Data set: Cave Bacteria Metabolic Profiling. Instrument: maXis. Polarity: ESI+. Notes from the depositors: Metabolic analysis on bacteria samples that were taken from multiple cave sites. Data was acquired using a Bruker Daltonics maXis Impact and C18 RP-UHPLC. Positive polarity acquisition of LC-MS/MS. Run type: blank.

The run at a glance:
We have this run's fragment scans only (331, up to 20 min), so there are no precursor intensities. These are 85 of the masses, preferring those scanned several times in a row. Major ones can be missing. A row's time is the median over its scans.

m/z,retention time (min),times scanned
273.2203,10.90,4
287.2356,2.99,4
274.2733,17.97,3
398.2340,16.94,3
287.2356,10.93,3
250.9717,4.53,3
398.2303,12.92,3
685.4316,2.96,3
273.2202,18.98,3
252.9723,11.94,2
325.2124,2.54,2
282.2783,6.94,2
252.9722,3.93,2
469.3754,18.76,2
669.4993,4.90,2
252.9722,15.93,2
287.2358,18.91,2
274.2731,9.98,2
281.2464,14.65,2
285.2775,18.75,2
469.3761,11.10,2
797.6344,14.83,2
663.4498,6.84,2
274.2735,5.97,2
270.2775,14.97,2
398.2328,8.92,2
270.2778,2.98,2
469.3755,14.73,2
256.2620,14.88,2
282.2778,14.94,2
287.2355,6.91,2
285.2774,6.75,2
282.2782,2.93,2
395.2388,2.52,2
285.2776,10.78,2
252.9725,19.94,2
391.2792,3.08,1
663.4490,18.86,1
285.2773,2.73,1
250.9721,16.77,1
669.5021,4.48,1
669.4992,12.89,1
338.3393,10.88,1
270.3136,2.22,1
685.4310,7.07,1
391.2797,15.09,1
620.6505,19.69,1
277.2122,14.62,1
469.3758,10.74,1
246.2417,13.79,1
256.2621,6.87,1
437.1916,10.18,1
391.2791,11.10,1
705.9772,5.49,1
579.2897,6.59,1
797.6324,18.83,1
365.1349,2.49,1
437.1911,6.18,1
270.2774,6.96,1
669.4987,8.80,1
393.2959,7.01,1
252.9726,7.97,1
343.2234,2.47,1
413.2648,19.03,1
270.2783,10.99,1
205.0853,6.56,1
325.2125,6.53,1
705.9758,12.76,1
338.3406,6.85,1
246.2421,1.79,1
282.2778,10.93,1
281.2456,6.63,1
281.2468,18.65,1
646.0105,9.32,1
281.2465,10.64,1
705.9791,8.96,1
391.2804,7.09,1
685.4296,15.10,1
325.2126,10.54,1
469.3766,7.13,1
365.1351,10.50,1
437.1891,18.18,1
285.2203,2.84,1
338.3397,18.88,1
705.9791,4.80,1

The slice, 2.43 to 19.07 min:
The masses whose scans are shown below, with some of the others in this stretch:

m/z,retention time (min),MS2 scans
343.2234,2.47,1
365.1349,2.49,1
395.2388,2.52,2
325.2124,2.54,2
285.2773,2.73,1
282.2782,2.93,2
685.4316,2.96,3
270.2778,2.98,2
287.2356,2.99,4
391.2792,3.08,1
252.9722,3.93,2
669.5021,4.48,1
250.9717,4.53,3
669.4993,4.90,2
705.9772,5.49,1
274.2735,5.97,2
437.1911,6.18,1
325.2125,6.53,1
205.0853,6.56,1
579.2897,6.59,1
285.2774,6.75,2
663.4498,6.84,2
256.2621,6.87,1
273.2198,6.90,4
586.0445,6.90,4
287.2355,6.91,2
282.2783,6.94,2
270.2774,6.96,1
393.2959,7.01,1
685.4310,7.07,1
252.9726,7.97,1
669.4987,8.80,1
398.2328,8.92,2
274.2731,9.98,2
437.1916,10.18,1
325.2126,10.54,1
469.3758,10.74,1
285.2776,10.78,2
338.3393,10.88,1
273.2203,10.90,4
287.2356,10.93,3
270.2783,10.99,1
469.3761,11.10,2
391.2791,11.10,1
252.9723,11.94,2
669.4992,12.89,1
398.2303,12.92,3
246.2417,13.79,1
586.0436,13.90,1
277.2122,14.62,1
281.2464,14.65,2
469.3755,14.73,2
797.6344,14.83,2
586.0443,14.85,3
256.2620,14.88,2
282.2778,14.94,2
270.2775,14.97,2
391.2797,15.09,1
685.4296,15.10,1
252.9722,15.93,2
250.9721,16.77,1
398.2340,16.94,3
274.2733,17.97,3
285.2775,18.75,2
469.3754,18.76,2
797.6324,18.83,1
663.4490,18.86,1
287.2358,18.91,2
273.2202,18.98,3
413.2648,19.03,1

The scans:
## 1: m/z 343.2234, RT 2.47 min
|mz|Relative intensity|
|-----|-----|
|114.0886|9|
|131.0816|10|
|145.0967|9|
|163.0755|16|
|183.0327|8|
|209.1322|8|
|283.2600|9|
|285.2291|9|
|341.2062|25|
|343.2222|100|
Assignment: Candidate ion formulas, none certain: C17H31N2O5+, score 0.12. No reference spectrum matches.

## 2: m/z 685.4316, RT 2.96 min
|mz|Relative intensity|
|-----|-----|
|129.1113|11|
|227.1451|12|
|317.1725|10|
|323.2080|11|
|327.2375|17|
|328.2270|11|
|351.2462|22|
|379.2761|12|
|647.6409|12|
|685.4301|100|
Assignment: Tentative composition C42H63NaO4P+. Another ion of the same compound would help confirm this.

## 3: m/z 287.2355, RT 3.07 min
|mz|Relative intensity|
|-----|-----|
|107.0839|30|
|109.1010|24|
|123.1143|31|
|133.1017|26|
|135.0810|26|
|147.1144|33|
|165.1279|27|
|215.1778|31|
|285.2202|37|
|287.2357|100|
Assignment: Tentative composition C20H31O+.

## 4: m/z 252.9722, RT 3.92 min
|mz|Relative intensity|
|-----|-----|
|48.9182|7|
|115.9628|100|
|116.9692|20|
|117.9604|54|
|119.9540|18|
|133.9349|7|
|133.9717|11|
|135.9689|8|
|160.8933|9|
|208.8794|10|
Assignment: Reads as inorganic or metal-containing ion. This scan alone may not settle the call.

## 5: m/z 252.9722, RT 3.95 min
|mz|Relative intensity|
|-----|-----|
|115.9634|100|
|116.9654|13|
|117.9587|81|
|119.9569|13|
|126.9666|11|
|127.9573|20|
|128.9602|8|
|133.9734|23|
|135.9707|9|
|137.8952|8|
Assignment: Reads as inorganic or metal-containing ion. This scan alone may not settle the call.

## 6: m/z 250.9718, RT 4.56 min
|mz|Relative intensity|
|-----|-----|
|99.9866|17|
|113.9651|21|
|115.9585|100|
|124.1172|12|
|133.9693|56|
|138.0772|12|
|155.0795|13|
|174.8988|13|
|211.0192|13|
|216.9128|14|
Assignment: Candidate ion formulas, none certain: C7H8ClN2O2S2+, score 0.11. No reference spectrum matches.

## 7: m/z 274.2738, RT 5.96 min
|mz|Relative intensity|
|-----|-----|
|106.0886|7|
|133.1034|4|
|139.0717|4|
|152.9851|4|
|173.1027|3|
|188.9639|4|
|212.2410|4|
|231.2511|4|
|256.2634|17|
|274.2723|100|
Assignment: Precursor loses H2O to 256.2634. Tentative composition C16H36NO2+.

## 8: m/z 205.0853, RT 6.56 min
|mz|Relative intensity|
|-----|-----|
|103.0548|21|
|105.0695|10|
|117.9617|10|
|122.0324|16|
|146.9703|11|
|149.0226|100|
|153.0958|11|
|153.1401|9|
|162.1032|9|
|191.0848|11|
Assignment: Precursor loses C4H8 to 149.0226. Tentative composition C12H13O3+.
Structure candidates for C12H14O4 [M+H-H2O]+, most likely first:
Diethyl phthalate, CCOC(=O)c1ccccc1C(=O)OCC: 0.16
not listed: 0.84

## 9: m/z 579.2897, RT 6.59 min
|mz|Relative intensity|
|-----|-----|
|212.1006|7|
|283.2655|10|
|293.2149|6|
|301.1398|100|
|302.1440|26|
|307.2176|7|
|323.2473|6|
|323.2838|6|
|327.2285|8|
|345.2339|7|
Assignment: Likely formula C16H22O4 ([2M+Na]+, ion C32H44NaO8+). Another ion of the same compound would help confirm this.

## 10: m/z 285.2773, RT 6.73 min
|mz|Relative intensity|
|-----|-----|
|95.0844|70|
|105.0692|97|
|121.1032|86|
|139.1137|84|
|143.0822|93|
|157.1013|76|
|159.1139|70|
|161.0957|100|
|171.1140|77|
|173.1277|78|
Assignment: Tentative composition C18H37O2+. This scan alone may not settle the call. Much of the strong signal is not assigned to this ion.

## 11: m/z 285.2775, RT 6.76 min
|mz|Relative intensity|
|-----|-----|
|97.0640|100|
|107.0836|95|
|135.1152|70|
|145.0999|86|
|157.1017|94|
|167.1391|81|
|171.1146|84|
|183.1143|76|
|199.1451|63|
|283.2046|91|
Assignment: Tentative composition C18H37O2+. This scan alone may not settle the call. Much of the strong signal is not assigned to this ion.

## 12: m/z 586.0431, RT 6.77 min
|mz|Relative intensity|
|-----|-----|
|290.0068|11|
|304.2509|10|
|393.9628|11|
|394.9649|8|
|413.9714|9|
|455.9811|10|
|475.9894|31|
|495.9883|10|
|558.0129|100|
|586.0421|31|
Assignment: Precursor loses C2H4 to 558.0129. Candidate ion formulas, none certain: C15H23N3NaO16P2+, score 0.15. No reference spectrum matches.

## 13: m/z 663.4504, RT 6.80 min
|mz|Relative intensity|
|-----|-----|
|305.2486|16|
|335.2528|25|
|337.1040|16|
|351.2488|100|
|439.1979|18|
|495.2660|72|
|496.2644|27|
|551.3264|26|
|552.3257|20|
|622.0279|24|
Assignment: Tentatively Tris(2,4-di-tert-butylphenyl)phosphate, CC(C)(C)c1ccc(OP(=O)(Oc2ccc(C(C)(C)C)cc2C(C)(C)C)Oc2ccc(C(C)(C)C)cc2C(C)(C)C)c(C(C)(C)C)c1 or a related isomer (C42H63O4P, [M+H]+). This scan alone may not settle the call.
Structure candidates for C42H63O4P [M+H]+, most likely first:
Tris(2,4-di-tert-butylphenyl)phosphate, CC(C)(C)c1ccc(OP(=O)(Oc2ccc(C(C)(C)C)cc2C(C)(C)C)Oc2ccc(C(C)(C)C)cc2C(C)(C)C)c(C(C)(C)C)c1: 0.31
tris(2,6-ditert-butylphenyl) phosphate, CC(C)(C)c1cccc(C(C)(C)C)c1OP(=O)(Oc1c(C(C)(C)C)cccc1C(C)(C)C)Oc1c(C(C)(C)C)cccc1C(C)(C)C: 0.05
not listed: 0.64

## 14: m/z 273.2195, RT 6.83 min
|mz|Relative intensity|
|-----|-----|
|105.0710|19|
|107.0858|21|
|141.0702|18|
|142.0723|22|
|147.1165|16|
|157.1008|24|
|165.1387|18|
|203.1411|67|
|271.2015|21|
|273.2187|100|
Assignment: The ion is C19H29O+. This scan alone may not settle the call.

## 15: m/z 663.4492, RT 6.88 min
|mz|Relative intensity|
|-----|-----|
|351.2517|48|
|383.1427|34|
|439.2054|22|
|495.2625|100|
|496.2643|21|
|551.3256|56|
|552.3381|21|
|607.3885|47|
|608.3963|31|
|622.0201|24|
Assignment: Precursor loses C4H8 to 607.3885. Tentatively Tris(2,4-di-tert-butylphenyl)phosphate, CC(C)(C)c1ccc(OP(=O)(Oc2ccc(C(C)(C)C)cc2C(C)(C)C)Oc2ccc(C(C)(C)C)cc2C(C)(C)C)c(C(C)(C)C)c1 or a related isomer (C42H63O4P, [M+H]+). Likely class: Organic phosphoric acids and derivatives.
Structure candidates for C42H63O4P [M+H]+, most likely first:
Tris(2,4-di-tert-butylphenyl)phosphate, CC(C)(C)c1ccc(OP(=O)(Oc2ccc(C(C)(C)C)cc2C(C)(C)C)Oc2ccc(C(C)(C)C)cc2C(C)(C)C)c(C(C)(C)C)c1: 0.43
tris(2,6-ditert-butylphenyl) phosphate, CC(C)(C)c1cccc(C(C)(C)C)c1OP(=O)(Oc1c(C(C)(C)C)cccc1C(C)(C)C)Oc1c(C(C)(C)C)cccc1C(C)(C)C: 0.07
not listed: 0.50

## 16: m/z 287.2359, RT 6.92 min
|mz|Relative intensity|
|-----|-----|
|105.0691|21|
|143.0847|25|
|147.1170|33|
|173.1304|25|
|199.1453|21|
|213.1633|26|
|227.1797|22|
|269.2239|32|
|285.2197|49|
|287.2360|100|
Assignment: Precursor loses H2O to 269.2239. The ion is C20H31O+.

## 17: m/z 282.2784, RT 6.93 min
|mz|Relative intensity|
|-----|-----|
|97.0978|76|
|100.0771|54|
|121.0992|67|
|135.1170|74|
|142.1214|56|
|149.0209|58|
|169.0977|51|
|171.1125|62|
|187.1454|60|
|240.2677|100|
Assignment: Precursor loses C2H2O to 240.2677. Tentative composition C18H36NO+. Much of the strong signal is not assigned to this ion.

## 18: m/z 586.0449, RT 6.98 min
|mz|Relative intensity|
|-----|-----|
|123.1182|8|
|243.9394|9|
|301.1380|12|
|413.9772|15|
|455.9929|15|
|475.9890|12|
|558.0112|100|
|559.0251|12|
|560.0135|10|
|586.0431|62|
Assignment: Precursor loses C2H4 to 558.0112. Fragments with one fitting formula: 123.1182 C9H15+. Candidate ion formulas, none certain: C15H23N3NaO16P2+, score 0.19. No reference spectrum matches.

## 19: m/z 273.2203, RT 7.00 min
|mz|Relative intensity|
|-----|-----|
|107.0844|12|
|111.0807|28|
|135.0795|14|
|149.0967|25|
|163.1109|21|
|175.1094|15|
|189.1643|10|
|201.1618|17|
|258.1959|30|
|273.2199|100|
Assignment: Likely formula C19H28O ([M+H]+, ion C19H29O+).

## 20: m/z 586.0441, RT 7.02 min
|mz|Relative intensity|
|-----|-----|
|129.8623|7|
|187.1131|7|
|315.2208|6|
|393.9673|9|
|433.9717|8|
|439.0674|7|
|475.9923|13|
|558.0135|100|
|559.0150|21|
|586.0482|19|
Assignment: Precursor loses C2H4 to 558.0135. Candidate ion formulas, none certain: C15H23N3NaO16P2+, score 0.63. If right, neutral C15H23N3O16P2, [M+Na]+. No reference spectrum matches.

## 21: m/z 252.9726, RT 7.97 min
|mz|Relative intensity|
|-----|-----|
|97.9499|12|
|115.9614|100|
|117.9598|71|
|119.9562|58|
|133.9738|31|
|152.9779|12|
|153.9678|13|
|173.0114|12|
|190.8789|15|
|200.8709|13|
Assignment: Reads as inorganic or metal-containing ion. This scan alone may not settle the call.

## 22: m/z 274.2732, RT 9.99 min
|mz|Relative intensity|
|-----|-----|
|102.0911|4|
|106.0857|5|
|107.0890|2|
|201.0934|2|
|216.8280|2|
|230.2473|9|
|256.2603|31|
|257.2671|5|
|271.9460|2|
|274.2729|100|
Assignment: Tentative composition C16H36NO2+.

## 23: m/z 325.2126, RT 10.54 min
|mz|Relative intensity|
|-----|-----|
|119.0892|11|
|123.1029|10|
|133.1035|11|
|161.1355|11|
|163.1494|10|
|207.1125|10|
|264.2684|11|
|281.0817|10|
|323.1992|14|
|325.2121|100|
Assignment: Tentative composition C20H30NaO2+.

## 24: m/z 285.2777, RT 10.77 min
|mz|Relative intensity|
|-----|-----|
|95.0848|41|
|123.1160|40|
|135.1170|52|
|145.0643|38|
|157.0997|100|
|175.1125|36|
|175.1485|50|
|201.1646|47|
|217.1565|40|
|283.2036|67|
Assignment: Tentative composition C18H37O2+. This scan alone may not settle the call. Much of the strong signal is not assigned to this ion.

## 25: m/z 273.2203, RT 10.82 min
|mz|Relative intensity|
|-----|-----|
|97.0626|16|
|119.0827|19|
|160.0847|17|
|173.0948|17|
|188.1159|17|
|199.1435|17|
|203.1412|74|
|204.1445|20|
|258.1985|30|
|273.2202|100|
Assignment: Candidate ion formulas, none certain: C19H29O+, score 0.76. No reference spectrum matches.

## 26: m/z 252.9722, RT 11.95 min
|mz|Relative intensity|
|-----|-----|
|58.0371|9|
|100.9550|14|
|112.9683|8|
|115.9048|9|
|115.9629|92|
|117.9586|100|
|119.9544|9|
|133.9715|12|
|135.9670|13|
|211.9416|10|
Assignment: Reads as inorganic or metal-containing ion. This scan alone may not settle the call.

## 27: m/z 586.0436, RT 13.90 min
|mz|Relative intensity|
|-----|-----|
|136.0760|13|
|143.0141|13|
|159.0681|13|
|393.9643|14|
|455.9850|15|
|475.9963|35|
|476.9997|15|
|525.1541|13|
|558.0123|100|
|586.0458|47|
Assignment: Precursor loses C2H4 to 558.0123. Candidate ion formulas, none certain: C15H23N3NaO16P2+, score 0.23. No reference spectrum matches.

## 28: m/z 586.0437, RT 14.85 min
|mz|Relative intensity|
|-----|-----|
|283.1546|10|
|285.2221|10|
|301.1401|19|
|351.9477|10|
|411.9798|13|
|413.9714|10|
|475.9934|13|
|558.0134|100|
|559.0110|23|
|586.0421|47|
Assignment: Precursor loses C2H4 to 558.0134. No formula scored well. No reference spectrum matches.

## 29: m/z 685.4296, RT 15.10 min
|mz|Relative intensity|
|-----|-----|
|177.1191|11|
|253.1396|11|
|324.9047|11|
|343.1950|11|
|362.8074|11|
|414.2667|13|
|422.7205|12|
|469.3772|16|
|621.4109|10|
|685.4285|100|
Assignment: Precursor loses CH2O2 + H2O to 621.4109. Tentative composition C42H63NaO4P+. Another ion of the same compound would help confirm this.

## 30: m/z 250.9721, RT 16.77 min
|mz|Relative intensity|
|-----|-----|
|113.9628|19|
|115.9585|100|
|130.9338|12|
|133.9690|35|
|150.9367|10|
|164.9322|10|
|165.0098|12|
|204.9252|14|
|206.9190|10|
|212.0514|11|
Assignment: No formula scored well. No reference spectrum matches.

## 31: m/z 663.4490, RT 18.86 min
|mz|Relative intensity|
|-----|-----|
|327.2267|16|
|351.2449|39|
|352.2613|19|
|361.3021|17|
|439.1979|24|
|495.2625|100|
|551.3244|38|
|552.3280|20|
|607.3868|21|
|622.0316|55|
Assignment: Precursor loses C4H8 to 607.3868. Tentative composition C42H64O4P+. Likely class: Organic phosphoric acids and derivatives.
Structure candidates for C42H63O4P [M+H]+, most likely first:
Tris(2,4-di-tert-butylphenyl)phosphate, CC(C)(C)c1ccc(OP(=O)(Oc2ccc(C(C)(C)C)cc2C(C)(C)C)Oc2ccc(C(C)(C)C)cc2C(C)(C)C)c(C(C)(C)C)c1: 0.31
tris(2,6-ditert-butylphenyl) phosphate, CC(C)(C)c1cccc(C(C)(C)C)c1OP(=O)(Oc1c(C(C)(C)C)cccc1C(C)(C)C)Oc1c(C(C)(C)C)cccc1C(C)(C)C: 0.05
not listed: 0.64

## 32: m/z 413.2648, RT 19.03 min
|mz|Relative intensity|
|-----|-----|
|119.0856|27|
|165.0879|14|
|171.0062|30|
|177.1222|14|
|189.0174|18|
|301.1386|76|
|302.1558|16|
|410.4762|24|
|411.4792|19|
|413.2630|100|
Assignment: The ion is C24H38NaO4+. This scan alone may not settle the call.

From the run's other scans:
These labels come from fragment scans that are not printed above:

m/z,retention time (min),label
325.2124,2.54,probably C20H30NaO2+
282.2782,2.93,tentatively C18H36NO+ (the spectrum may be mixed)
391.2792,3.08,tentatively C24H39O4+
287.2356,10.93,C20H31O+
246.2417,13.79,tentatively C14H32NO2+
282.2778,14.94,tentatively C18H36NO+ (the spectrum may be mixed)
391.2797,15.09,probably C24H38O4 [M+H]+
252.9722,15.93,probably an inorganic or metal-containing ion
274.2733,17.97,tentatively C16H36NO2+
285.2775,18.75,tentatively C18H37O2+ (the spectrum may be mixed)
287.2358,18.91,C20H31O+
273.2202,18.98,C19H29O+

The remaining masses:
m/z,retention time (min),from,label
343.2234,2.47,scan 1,not assigned
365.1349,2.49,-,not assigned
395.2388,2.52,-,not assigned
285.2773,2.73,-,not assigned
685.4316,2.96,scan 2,tentatively C42H63NaO4P+
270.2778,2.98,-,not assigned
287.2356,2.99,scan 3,tentatively C20H31O+
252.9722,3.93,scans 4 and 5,probably an inorganic or metal-containing ion
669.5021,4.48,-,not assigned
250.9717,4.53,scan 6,not assigned
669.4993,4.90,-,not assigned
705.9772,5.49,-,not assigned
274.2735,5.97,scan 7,tentatively C16H36NO2+
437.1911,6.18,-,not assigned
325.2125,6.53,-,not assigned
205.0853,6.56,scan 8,tentatively C12H13O3+
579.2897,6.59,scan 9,probably C16H22O4 [2M+Na]+
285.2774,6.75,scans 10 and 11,tentatively C18H37O2+ (the spectrum may be mixed)
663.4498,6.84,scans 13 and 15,"tentatively Tris(2,4-di-tert-butylphenyl)phosphate or an isomer, C42H63O4P [M+H]+, usually a lab contaminant"
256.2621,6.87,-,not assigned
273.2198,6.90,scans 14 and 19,probably C19H28O [M+H]+
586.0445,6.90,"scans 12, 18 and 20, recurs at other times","not assigned (perhaps background, or a peak's tail)"
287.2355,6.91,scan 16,C20H31O+
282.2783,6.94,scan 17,tentatively C18H36NO+ (the spectrum may be mixed)
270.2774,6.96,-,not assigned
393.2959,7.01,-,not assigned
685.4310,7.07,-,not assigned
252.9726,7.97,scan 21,probably an inorganic or metal-containing ion
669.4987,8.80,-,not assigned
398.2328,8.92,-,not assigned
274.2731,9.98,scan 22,tentatively C16H36NO2+
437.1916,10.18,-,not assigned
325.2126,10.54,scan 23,tentatively C20H30NaO2+
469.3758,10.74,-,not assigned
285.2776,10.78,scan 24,tentatively C18H37O2+ (the spectrum may be mixed)
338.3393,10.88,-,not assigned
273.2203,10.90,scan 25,not assigned
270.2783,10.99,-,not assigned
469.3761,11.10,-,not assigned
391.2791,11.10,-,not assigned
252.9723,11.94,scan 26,probably an inorganic or metal-containing ion
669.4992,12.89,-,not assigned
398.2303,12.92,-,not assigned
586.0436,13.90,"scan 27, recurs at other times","not assigned (perhaps background, or a peak's tail)"
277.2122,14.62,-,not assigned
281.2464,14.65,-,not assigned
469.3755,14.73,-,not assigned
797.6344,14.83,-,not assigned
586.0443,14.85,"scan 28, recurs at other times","not assigned (perhaps background, or a peak's tail)"
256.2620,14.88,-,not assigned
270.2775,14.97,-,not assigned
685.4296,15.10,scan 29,tentatively C42H63NaO4P+
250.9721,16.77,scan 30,not assigned
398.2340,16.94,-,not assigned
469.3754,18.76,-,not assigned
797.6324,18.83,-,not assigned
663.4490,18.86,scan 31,tentatively C42H64O4P+
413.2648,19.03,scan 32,probably C24H38NaO4+